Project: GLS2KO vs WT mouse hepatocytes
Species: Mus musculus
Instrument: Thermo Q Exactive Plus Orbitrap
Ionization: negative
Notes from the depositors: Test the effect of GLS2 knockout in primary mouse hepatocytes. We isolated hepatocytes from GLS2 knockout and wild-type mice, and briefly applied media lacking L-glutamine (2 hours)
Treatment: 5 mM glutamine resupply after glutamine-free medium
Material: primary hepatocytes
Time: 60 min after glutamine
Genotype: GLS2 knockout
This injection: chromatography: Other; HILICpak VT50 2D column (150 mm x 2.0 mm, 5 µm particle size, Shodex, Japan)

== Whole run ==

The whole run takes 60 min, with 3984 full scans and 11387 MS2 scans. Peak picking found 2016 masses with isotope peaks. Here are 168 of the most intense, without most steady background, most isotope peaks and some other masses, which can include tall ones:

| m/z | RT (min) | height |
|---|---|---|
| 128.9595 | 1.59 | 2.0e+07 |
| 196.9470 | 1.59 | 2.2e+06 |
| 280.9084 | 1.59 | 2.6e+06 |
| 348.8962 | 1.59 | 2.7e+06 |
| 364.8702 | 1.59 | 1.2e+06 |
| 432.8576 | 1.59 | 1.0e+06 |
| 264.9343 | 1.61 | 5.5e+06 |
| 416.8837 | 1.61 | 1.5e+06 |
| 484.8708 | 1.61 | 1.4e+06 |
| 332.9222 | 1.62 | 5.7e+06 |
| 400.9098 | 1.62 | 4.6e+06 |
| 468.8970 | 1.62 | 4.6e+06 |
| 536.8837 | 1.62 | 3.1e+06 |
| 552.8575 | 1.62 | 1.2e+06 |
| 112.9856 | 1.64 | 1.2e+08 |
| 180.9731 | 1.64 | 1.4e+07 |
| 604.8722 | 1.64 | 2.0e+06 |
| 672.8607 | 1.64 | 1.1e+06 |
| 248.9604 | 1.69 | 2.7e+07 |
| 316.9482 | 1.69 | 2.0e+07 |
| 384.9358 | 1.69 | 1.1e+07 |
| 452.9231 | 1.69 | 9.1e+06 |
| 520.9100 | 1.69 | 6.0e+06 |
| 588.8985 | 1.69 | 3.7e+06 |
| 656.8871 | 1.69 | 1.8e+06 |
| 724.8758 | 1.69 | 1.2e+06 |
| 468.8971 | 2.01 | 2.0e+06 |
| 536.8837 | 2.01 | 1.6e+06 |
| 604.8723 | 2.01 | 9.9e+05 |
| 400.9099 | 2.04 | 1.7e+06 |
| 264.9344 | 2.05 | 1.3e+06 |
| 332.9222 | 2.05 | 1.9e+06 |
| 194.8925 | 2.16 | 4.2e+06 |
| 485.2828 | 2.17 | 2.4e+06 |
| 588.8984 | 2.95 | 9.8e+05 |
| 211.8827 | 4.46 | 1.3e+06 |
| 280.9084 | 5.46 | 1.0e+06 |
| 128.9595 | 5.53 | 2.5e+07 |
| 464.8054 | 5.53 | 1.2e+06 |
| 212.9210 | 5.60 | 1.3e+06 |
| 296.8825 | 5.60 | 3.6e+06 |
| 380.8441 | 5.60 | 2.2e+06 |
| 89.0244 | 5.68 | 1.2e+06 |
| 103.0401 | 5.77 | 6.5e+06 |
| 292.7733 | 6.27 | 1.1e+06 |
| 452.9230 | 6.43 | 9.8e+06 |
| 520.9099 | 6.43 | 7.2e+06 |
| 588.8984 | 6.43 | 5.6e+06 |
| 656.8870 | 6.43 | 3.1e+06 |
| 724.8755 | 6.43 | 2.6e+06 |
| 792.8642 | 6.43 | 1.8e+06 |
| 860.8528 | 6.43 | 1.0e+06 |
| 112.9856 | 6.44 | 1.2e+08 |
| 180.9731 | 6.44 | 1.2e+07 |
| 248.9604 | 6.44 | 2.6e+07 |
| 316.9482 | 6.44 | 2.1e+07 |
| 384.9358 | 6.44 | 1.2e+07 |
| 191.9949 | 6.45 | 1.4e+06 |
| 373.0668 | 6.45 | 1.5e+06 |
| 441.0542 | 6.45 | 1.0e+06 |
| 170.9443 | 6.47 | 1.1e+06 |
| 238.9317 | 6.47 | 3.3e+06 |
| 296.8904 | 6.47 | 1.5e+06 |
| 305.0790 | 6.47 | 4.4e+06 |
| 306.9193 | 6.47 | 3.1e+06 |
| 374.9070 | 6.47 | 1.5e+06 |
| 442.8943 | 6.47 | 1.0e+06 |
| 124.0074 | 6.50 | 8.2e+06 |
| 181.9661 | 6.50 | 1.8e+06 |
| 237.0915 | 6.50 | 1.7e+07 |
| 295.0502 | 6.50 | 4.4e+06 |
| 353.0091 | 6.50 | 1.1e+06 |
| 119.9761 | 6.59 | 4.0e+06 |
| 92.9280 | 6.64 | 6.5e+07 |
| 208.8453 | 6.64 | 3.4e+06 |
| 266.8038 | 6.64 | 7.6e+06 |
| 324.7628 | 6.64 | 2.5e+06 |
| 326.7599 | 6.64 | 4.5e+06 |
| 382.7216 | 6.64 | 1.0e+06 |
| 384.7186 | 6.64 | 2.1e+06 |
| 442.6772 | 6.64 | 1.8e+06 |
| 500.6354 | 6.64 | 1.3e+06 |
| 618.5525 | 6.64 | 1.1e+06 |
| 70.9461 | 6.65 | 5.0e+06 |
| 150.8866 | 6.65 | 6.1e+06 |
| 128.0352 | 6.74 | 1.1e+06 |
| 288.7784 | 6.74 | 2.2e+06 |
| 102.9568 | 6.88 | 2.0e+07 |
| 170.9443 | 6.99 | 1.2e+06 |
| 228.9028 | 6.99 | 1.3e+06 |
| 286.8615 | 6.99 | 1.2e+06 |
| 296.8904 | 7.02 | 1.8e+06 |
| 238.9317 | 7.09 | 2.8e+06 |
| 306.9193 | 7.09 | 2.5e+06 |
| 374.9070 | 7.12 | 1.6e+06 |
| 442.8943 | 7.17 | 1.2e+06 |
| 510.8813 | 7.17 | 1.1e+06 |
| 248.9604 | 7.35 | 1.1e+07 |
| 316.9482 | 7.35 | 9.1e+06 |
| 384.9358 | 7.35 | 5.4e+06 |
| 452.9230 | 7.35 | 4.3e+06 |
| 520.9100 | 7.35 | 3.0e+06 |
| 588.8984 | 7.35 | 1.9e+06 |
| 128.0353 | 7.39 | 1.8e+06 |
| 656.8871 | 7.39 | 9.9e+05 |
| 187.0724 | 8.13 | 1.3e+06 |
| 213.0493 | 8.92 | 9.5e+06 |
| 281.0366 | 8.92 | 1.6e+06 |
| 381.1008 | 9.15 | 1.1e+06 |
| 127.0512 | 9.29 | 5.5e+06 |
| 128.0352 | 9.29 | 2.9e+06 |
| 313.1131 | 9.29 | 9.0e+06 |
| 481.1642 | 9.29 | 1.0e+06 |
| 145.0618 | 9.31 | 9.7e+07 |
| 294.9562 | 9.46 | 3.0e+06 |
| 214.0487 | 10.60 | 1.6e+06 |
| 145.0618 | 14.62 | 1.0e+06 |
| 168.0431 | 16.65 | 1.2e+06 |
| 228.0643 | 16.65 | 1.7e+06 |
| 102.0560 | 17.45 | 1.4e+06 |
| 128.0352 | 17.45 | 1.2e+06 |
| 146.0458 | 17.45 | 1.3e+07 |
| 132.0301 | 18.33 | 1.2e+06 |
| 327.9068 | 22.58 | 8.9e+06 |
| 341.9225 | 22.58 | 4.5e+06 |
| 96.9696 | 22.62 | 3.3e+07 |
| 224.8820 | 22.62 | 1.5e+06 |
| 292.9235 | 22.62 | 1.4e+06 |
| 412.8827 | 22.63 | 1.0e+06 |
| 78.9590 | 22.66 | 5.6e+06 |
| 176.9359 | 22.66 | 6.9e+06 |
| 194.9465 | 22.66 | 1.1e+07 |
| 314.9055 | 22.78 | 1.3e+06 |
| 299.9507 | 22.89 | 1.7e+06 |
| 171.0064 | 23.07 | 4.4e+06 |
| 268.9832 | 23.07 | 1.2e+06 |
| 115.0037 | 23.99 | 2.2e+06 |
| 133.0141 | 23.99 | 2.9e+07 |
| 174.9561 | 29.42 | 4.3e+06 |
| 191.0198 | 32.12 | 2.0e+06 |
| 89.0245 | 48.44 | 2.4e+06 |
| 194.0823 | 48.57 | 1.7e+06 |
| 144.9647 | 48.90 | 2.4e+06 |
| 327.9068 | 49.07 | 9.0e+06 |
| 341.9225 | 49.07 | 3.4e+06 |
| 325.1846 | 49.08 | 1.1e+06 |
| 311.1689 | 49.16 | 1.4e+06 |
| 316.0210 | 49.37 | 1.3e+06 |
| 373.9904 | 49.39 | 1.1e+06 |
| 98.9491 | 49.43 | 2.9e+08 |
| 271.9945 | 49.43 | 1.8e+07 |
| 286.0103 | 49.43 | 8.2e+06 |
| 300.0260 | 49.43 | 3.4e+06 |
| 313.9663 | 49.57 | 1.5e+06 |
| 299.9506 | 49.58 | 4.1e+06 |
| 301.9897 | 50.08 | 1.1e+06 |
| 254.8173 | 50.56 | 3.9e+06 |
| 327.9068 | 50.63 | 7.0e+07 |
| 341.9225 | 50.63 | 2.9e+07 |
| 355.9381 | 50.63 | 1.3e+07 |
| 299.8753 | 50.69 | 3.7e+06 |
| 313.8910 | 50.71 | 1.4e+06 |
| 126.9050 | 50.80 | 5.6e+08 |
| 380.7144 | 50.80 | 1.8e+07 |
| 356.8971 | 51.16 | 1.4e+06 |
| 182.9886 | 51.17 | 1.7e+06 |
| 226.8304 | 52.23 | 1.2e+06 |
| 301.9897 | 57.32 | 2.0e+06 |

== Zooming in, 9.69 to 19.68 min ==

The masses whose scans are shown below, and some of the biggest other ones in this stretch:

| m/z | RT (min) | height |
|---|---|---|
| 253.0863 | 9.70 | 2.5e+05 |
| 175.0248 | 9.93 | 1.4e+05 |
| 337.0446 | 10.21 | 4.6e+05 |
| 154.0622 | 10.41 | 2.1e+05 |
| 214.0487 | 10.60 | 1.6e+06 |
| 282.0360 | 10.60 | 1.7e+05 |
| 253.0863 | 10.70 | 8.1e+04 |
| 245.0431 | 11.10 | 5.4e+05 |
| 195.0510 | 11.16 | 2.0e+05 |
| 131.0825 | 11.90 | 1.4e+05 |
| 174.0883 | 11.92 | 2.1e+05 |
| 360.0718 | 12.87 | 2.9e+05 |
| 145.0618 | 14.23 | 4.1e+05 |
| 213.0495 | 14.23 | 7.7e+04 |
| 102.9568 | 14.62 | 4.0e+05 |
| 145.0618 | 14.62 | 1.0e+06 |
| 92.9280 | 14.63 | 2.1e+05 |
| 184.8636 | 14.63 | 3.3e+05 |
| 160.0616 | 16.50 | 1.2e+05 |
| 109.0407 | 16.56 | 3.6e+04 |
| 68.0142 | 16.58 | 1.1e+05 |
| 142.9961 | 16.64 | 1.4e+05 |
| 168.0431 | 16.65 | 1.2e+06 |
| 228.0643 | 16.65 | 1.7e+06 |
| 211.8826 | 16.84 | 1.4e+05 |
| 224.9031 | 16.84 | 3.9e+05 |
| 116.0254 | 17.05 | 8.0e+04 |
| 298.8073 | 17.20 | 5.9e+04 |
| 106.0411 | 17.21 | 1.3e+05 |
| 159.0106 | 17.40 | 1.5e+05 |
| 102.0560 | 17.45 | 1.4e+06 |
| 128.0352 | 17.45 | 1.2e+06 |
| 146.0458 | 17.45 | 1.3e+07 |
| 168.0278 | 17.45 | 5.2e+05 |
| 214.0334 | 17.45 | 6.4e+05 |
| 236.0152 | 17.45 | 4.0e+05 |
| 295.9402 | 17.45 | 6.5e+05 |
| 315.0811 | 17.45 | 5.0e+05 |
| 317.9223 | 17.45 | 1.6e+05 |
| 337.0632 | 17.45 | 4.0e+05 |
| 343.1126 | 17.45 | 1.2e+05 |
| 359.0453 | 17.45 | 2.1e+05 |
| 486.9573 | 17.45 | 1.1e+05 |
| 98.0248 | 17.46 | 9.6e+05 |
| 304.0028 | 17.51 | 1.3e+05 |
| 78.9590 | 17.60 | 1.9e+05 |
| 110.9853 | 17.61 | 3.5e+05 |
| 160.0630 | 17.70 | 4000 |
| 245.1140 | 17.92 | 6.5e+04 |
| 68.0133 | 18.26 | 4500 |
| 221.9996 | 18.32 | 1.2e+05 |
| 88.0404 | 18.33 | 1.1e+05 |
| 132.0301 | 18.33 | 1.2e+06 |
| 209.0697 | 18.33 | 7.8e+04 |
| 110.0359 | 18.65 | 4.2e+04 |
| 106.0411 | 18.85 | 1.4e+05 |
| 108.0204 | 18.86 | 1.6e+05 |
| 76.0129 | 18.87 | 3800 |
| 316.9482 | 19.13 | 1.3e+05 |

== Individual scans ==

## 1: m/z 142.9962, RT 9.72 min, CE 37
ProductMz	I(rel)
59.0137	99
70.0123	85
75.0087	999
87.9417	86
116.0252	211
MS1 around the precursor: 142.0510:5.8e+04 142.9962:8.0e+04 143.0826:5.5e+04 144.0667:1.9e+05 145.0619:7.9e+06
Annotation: Not annotated. The spectrum may be mixed.

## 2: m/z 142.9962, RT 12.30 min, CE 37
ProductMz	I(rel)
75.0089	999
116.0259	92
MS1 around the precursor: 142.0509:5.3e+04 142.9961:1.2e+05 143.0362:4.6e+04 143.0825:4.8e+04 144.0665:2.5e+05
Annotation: Best ion formula, uncertain: C3H4NaO5-. This ion alone may not settle the call. Confidence 0.64.
Peak formulas, by exact mass:
75.0089 C2H3O3-

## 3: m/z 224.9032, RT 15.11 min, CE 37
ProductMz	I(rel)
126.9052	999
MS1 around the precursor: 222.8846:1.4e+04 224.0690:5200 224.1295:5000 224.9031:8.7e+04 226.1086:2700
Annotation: Reads as inorganic or metal-containing ion. Confidence 0.65.

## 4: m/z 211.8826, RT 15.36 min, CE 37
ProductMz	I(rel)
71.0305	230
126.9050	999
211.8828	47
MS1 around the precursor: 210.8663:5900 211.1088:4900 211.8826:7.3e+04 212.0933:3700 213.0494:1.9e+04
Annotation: Reads as inorganic or metal-containing ion. Confidence 0.65.

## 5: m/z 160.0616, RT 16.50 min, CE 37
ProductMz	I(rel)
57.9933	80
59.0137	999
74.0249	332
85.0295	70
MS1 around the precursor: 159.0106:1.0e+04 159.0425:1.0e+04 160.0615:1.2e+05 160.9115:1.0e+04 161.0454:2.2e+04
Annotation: Composition C6H10NO4-; not identified further. Confidence 1.00.
Peak formulas, by exact mass:
85.0295 C4H5O2-
74.0249 C2H4NO2-
59.0137 C2H3O2-
57.9933 CNO2-

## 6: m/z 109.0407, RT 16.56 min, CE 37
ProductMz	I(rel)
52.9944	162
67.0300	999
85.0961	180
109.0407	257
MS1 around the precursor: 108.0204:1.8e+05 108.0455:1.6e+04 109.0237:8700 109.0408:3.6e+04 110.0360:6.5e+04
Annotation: Ion C5H5N2O-, likely [M-H]- of C5H6N2O; structure open. Confidence 0.98.
Peak formulas, by exact mass:
109.0407 C5H5N2O- (precursor)
67.0300 C3H3N2-
Possible structures for C5H6N2O [M-H]- (probability):
0.36 1-Acetylimidazole, CC(=O)n1ccnc1
0.03 1-imidazol-1-ylethenol, C=C(O)n1ccnc1
0.61 none of these

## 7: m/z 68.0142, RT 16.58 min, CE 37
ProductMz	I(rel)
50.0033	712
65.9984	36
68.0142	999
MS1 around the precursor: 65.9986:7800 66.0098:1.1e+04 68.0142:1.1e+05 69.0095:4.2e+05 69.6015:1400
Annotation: Composition C3H2NO-; not identified further. This ion alone may not settle the call. Confidence 0.90.
Peak formulas, by exact mass:
68.0142 C3H2NO- (precursor)
50.0033 C3N-

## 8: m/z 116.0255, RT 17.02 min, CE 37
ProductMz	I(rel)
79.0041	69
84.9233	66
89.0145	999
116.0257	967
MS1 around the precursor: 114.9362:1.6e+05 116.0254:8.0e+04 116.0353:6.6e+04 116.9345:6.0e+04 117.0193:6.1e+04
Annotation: Ion C6H2N3-, likely [M-H]- of C6H3N3; structure open. Confidence 0.82. The spectrum may be mixed.

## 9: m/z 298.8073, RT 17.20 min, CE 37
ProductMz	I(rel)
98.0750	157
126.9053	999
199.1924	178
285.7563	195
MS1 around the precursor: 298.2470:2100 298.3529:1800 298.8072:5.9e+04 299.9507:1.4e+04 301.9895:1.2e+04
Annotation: Reads as inorganic or metal-containing ion. Confidence 0.65.

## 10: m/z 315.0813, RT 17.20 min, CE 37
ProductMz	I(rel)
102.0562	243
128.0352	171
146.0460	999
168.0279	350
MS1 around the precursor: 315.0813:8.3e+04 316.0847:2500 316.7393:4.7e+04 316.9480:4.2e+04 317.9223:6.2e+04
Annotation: Unknown.

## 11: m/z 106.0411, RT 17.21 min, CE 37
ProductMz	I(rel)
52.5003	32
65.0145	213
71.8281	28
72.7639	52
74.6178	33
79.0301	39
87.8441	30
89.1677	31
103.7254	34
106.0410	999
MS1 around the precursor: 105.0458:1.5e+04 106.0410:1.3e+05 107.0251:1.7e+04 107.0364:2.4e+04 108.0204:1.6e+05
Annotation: Composition C5H4N3-; not identified further. Confidence 1.00.
Peak formulas, by exact mass:
106.0410 C5H4N3- (precursor)
79.0301 C4H3N2-
65.0145 C3HN2-

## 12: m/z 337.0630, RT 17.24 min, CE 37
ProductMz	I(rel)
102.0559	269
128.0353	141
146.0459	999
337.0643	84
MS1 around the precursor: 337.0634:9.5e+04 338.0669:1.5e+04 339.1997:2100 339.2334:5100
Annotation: Candidate ion formulas, none certain: C9H13N4O10- 0.11.

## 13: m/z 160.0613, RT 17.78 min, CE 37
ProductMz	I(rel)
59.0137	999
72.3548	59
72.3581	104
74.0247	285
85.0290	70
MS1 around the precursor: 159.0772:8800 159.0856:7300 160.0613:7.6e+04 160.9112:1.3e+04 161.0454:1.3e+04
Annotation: Composition C6H10NO4-; not identified further. Confidence 1.00.
Peak formulas, by exact mass:
85.0290 C4H5O2-
74.0247 C2H4NO2-
59.0137 C2H3O2-

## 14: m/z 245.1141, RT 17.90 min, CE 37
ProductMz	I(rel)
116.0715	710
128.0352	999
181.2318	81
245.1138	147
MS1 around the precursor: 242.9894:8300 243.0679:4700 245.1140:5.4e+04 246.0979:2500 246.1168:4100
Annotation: Best ion formula, uncertain: C10H17N2O5-. Confidence 0.87.
Peak formulas, by exact mass:
245.1138 C10H17N2O5- (precursor)
128.0352 C5H6NO3-
116.0715 C5H10NO2-

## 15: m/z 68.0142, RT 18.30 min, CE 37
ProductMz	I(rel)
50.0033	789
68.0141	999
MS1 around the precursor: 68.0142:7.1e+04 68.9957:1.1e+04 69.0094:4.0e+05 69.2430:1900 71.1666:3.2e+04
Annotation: Ion C3H2NO-, likely [M-H]- of C3H3NO; structure open. Confidence 0.92.
Peak formulas, by exact mass:
68.0141 C3H2NO- (precursor)
50.0033 C3N-

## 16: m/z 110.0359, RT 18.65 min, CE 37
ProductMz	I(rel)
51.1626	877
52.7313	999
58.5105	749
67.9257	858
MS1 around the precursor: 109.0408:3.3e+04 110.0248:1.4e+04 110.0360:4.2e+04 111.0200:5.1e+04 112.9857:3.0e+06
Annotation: Composition C4H4N3O-; not identified further. This ion alone may not settle the call. Some main peaks are unassigned, so the spectrum may be mixed.

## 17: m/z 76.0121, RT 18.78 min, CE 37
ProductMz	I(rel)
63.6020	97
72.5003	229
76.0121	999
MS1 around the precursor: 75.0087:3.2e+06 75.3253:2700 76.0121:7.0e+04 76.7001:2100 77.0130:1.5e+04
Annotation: Composition C2H3O3-; not identified further. What was isolated is the M+1 isotope of that ion.

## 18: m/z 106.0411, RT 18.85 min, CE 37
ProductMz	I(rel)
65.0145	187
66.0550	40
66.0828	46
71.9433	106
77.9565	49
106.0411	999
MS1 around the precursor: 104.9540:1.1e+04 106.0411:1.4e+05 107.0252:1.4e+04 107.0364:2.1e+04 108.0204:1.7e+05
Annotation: Best ion formula, uncertain: C5H4N3-.

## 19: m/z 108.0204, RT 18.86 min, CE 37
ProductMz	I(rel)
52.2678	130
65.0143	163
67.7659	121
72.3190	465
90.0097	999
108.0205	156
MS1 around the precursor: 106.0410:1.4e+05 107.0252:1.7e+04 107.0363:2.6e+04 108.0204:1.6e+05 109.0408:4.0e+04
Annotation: Ion C4H2N3O-, likely [M-H]- of C4H3N3O; structure open. Confidence 0.98.
Peak formulas, by exact mass:
108.0205 C4H2N3O- (precursor)
90.0097 C4N3-
65.0143 C3HN2-
Possible structures for C4H3N3O [M-H]- (probability):
0.20 2-[amino(hydroxy)methylidene]propanedinitrile, N#CC(C#N)=C(N)O
0.11 N#CCC(C#N)=NO (in silico)
0.07 2-[(hydroxyamino)methylidene]propanedinitrile, N#CC(C#N)=CNO
0.62 none of these

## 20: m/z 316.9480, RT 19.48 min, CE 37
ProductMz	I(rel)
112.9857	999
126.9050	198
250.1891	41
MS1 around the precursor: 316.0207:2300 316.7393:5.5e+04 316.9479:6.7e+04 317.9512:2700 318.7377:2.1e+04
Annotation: Reads as inorganic or metal-containing ion. Confidence 0.65.

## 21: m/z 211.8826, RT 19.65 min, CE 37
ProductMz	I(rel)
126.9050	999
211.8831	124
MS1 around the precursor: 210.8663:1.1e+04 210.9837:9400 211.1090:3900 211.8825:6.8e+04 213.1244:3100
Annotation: Reads as inorganic or metal-containing ion. Confidence 0.65.

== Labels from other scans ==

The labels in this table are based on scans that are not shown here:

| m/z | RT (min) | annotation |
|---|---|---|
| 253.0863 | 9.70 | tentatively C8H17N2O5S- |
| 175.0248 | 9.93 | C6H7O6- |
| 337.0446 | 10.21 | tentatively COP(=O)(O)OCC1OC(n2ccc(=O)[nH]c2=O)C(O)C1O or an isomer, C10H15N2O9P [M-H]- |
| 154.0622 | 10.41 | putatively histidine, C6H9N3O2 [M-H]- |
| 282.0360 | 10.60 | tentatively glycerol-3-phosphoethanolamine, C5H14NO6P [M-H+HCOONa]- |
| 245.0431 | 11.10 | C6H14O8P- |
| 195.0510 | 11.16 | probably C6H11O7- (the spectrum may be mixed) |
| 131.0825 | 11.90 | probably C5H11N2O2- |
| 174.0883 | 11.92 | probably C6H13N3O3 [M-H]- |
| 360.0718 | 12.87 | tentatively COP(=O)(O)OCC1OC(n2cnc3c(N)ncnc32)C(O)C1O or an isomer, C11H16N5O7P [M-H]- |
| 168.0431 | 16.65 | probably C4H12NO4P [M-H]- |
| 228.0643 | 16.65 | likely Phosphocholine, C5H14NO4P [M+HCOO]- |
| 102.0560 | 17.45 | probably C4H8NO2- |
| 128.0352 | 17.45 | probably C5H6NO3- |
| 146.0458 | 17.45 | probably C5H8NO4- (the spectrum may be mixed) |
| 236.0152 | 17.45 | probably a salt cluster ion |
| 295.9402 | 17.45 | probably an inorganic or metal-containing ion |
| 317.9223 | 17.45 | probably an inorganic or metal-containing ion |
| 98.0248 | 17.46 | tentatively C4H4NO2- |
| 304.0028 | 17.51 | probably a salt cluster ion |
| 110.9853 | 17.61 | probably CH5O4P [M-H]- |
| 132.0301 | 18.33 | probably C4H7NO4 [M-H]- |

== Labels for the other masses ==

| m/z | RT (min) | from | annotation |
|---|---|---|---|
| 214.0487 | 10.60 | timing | probably [M-H]- of the molecule that gives 282.0360 (tentatively glycerol-3-phosphoethanolamine) |
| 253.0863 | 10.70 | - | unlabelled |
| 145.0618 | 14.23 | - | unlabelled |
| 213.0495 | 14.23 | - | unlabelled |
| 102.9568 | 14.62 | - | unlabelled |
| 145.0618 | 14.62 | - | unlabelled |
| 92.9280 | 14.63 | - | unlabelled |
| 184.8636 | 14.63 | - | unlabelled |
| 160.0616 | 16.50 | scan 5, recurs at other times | C6H10NO4- (perhaps background, or a peak's tail) |
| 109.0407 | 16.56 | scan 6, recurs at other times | probably C5H6N2O [M-H]- (perhaps background, or a peak's tail) |
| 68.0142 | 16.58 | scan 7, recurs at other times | probably C3H2NO- (perhaps background, or a peak's tail) |
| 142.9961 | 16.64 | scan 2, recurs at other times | tentatively C3H4NaO5- (perhaps background, or a peak's tail) |
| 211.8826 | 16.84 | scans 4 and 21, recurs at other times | probably an inorganic or metal-containing ion (perhaps background, or a peak's tail) |
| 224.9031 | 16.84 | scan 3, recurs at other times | probably an inorganic or metal-containing ion (perhaps background, or a peak's tail) |
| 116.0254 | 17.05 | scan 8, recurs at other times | probably C6H3N3 [M-H]- (the spectrum may be mixed) (perhaps background, or a peak's tail) |
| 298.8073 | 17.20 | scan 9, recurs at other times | probably an inorganic or metal-containing ion (perhaps background, or a peak's tail) |
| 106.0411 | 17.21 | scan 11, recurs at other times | C5H4N3- (perhaps background, or a peak's tail) |
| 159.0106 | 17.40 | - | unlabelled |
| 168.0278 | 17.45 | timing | probably [M+Na-2H]- of the molecule that gives 146.0458 (C5H9NO4) |
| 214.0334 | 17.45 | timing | probably [M-H+HCOONa]- of the molecule that gives 146.0458 (C5H9NO4) |
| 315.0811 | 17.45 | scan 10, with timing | probably [2M+Na-2H]- of the molecule that gives 146.0458 (C5H9NO4) |
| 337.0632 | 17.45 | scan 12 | unlabelled |
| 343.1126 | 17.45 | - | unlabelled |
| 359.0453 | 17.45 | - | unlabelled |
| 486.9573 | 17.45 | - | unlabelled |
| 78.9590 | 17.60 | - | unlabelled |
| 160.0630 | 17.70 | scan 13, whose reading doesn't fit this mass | unlabelled |
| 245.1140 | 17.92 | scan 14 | tentatively C10H17N2O5- |
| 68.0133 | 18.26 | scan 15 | probably C3H3NO [M-H]- |
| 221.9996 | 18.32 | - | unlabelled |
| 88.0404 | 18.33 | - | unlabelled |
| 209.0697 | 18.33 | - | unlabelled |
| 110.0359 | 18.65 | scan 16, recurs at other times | probably C4H4N3O- (the spectrum may be mixed) (perhaps background, or a peak's tail) |
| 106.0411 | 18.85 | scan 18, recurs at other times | tentatively C5H4N3- (perhaps background, or a peak's tail) |
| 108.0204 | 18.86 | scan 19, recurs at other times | probably C4H3N3O [M-H]- (perhaps background, or a peak's tail) |
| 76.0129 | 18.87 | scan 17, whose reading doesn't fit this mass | unlabelled |
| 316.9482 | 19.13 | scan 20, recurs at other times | probably an inorganic or metal-containing ion (perhaps background, or a peak's tail) |

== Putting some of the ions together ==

- At 10.60 min, 2 masses probably come from one molecule, tentatively glycerol-3-phosphoethanolamine (C5H14NO6P): 282.0360 [M-H+HCOONa]- and 214.0487 [M-H]-.
- At 17.45 min, 4 masses probably come from one molecule, C5H9NO4: 146.0458 [M-H]-, 168.0278 [M+Na-2H]-, 214.0334 [M-H+HCOONa]- and 315.0811 [2M+Na-2H]-.